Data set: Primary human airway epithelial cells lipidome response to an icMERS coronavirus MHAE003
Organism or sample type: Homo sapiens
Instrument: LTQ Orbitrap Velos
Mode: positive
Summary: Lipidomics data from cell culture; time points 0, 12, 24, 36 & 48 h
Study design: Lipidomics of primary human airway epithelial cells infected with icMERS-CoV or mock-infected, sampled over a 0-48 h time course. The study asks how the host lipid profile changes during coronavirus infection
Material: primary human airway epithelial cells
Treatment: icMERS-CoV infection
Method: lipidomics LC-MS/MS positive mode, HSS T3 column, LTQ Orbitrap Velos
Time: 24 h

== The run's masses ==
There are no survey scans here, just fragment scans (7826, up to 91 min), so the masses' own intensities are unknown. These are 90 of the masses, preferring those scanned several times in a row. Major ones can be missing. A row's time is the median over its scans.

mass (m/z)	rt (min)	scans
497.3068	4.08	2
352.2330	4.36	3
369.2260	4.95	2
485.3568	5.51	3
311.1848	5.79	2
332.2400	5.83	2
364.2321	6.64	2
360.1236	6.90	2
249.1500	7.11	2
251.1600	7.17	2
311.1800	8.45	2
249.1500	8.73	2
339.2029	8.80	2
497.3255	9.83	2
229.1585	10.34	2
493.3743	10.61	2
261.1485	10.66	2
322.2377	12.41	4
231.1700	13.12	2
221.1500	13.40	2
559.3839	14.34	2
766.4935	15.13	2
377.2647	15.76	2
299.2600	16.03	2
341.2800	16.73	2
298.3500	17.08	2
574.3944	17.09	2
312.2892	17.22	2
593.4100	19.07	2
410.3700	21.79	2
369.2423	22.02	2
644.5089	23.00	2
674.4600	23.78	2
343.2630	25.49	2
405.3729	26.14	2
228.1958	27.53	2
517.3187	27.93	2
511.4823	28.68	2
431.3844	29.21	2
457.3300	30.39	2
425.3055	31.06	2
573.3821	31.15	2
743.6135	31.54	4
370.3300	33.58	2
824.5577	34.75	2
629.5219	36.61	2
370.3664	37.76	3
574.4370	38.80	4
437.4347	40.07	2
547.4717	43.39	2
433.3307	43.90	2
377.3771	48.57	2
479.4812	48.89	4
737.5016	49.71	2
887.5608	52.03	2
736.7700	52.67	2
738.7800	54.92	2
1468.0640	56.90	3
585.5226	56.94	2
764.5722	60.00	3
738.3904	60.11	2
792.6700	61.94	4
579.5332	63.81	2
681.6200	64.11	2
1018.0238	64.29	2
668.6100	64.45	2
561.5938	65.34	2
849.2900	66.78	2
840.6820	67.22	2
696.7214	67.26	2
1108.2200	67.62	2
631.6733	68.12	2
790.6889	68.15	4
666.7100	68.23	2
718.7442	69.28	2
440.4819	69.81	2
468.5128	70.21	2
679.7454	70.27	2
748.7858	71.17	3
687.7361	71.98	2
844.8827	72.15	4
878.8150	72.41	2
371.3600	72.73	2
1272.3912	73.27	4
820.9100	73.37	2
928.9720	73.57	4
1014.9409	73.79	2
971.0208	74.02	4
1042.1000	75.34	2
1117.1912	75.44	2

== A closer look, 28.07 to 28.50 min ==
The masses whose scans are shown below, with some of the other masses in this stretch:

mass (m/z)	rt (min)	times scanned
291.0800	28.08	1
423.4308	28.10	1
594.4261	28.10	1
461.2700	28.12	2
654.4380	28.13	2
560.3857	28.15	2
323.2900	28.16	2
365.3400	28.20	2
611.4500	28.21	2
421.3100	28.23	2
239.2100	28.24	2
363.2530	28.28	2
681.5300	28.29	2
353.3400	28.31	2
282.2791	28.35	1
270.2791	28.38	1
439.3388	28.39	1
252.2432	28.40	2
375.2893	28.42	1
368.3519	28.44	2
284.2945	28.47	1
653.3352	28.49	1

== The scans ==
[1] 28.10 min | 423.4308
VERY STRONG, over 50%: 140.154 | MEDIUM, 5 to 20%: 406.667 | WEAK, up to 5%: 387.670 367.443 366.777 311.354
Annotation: Ion formula probably C27H55N2O+. This scan alone may not settle the call. Much of the strong signal is not assigned to this ion.

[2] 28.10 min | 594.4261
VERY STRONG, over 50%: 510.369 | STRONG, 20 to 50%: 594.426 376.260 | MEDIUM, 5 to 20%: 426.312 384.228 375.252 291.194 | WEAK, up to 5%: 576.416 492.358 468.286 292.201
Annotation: Candidate ion formulas, none certain: C34H61NO5P+, score 0.42.

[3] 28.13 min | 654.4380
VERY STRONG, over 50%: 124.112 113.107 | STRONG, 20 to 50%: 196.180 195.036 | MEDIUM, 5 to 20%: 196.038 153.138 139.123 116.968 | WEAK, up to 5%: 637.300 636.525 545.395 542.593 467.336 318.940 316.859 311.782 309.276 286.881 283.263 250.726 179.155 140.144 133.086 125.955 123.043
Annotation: Low-mass fragments fit 153.138 C9H17N2+, 139.123 C8H15N2+, 124.112 C8H14N+, 113.107 C6H13N2+.

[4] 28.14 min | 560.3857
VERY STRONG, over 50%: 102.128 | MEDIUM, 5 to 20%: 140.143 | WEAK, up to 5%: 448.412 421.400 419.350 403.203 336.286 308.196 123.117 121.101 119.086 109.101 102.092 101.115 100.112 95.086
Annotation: Low-mass fragments fit 140.143 C9H18N+, 102.128 C6H16N+.

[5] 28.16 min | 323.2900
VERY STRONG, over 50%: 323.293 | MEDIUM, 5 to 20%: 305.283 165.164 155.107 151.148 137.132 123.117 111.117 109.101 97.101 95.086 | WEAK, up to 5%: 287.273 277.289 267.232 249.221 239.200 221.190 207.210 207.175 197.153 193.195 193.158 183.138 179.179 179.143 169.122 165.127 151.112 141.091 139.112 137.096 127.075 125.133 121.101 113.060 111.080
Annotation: Low-mass fragments fit 123.117 C9H15+, 121.101 C9H13+, 111.117 C8H15+, 109.101 C8H13+, 97.101 C7H13+, 95.086 C7H11+.

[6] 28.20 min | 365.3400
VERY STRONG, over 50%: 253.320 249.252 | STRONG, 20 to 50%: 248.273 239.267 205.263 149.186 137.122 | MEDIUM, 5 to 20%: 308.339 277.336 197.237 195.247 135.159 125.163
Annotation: Composition C24H45O2+; not identified further. This scan alone may not settle the call. Much of the strong signal is not assigned to this ion.

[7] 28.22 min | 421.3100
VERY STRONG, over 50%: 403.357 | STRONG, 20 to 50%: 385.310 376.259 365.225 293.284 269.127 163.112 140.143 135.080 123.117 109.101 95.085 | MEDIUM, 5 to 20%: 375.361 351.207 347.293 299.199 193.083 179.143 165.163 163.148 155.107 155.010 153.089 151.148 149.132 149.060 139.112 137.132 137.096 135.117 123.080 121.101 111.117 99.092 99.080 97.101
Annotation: Low-mass fragments fit 165.163 C12H21+, 163.148 C12H19+, 155.107 C9H15O2+, 151.148 C11H19+, 149.132 C11H17+, 140.143 C9H18N+, 137.132 C10H17+, 135.117 C10H15+, 123.117 C9H15+, 121.101 C9H13+, 111.117 C8H15+, 109.101 C8H13+, 99.092 C5H11N2+, 97.101 C7H13+, 95.085 C7H11+.

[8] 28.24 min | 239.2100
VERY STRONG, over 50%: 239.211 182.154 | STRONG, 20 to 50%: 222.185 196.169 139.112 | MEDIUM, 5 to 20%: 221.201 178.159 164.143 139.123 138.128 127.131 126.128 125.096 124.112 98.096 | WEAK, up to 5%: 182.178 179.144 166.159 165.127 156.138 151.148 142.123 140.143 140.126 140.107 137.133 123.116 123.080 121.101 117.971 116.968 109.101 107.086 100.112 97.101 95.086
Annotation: Ion C14H27N2O+, likely [M+H]+ of C14H26N2O; structure open. (p = 0.71).
Peak assignments: 98.096 C6H12N+ | 124.112 C8H14N+ | 125.096 C8H13O+ | 126.128 C8H16N+ | 138.128 C9H16N+ | 139.112 C9H15O+ | 139.123 C8H15N2+ | 164.143 C11H18N+ | 165.127 C11H17O+ | 178.159 C12H20N+ | 182.154 C11H20NO+ | 196.169 C12H22NO+ | 221.201 C14H25N2+ | 222.185 C14H24NO+ | 239.211 C14H27N2O+ (precursor)

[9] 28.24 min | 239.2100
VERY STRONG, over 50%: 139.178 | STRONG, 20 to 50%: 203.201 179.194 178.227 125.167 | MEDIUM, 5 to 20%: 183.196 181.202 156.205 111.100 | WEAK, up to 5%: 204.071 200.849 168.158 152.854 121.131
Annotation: Composition C14H27N2O+; not identified further. This scan alone may not settle the call. Much of the strong signal is not assigned to this ion.

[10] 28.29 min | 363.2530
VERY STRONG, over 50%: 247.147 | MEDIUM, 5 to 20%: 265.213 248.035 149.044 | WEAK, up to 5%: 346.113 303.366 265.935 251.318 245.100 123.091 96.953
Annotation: Ion C22H35O4+, likely [M+H]+ of C22H34O4; structure open. (p = 0.91). Likely class: Benzene and substituted derivatives. This scan alone may not settle the call.
Peak assignments: 247.147 C19H19+

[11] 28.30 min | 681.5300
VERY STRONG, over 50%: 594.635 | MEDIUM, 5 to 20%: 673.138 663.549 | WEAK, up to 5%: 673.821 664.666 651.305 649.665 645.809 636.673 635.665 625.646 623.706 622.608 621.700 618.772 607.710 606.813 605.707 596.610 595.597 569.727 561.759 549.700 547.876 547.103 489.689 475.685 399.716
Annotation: Reads as inorganic or metal-containing ion. (p = 0.65)

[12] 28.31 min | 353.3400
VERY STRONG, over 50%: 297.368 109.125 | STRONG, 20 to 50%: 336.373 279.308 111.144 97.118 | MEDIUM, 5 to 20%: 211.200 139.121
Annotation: Composition C23H45O2+; not identified further. This scan alone may not settle the call. Much of the strong signal is not assigned to this ion.

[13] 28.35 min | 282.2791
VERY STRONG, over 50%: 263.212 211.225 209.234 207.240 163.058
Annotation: Composition C18H36NO+; not identified further. Much of the strong signal is not assigned to this ion.

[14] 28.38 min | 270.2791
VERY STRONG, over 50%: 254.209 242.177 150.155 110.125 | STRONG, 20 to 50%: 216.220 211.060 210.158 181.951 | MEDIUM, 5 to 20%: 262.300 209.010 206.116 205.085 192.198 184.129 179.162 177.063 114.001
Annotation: Ion formula probably C17H36NO+. This scan alone may not settle the call. Much of the strong signal is not assigned to this ion.

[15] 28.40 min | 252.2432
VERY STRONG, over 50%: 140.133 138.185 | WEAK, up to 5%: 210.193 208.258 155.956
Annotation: Composition C15H30N3+; not identified further. This scan alone may not settle the call. Much of the strong signal is not assigned to this ion.

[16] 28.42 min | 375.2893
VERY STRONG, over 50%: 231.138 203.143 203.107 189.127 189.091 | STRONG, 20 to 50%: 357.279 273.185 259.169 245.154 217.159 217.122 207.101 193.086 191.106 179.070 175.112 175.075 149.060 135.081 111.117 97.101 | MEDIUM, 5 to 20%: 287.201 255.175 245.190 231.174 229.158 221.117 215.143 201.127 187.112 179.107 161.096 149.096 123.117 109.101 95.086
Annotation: Ion formula probably C24H39O3+. (p = 0.78).
Peak assignments: 95.086 C7H11+ | 97.101 C7H13+ | 109.101 C8H13+ | 111.117 C8H15+ | 123.117 C9H15+ | 135.081 C9H11O+ | 149.060 C9H9O2+ | 149.096 C10H13O+ | 161.096 C11H13O+ | 175.075 C11H11O2+ | 175.112 C12H15O+ | 179.070 C10H11O3+ | 179.107 C11H15O2+ | 187.112 C13H15O+ | 189.091 C12H13O2+ | 189.127 C13H17O+ | 191.106 C12H15O2+ | 193.086 C11H13O3+ | 201.127 C14H17O+ | 203.107 C13H15O2+ | 203.143 C14H19O+ | 207.101 C12H15O3+ | 215.143 C15H19O+ | 217.122 C14H17O2+ | 217.159 C15H21O+ | 221.117 C13H17O3+ | 229.158 C16H21O+ | 231.138 C15H19O2+ | 231.174 C16H23O+ | 245.154 C16H21O2+ | 245.190 C17H25O+ | 259.169 C17H23O2+ | 273.185 C18H25O2+ | 287.201 C19H27O2+ | 357.279 C24H37O2+

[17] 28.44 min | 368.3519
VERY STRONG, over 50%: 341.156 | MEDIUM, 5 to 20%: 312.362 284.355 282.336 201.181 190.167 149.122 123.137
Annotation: Ion formula probably C23H46NO2+. Much of the strong signal is not assigned to this ion.

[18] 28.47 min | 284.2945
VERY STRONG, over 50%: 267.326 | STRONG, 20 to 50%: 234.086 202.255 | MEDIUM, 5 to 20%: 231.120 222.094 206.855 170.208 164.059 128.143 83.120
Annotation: Ion C18H38NO+, likely [M+H]+ of C18H37NO; structure open. Much of the strong signal is not assigned to this ion.

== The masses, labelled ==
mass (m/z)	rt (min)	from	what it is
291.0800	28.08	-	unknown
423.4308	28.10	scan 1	tentatively C27H55N2O+ (the spectrum may be mixed)
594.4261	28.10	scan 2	unknown
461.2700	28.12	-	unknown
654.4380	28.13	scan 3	unknown
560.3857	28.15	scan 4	unknown
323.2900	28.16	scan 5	unknown
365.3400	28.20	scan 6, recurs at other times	probably C24H45O2+ (the spectrum may be mixed) (perhaps background, or a peak's tail)
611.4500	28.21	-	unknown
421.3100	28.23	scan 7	unknown
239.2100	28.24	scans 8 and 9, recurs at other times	probably C14H26N2O [M+H]+ (perhaps background, or a peak's tail)
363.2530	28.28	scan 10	probably C22H34O4 [M+H]+
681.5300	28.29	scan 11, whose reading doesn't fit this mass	unknown
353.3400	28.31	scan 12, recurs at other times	probably C23H45O2+ (the spectrum may be mixed) (perhaps background, or a peak's tail)
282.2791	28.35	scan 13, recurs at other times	probably C18H36NO+ (the spectrum may be mixed) (perhaps background, or a peak's tail)
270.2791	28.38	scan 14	tentatively C17H36NO+ (the spectrum may be mixed)
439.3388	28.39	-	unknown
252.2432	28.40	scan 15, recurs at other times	probably C15H30N3+ (the spectrum may be mixed) (perhaps background, or a peak's tail)
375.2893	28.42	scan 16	tentatively C24H39O3+
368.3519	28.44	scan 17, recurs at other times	tentatively C23H46NO2+ (the spectrum may be mixed) (perhaps background, or a peak's tail)
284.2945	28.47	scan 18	probably C18H37NO [M+H]+ (the spectrum may be mixed)
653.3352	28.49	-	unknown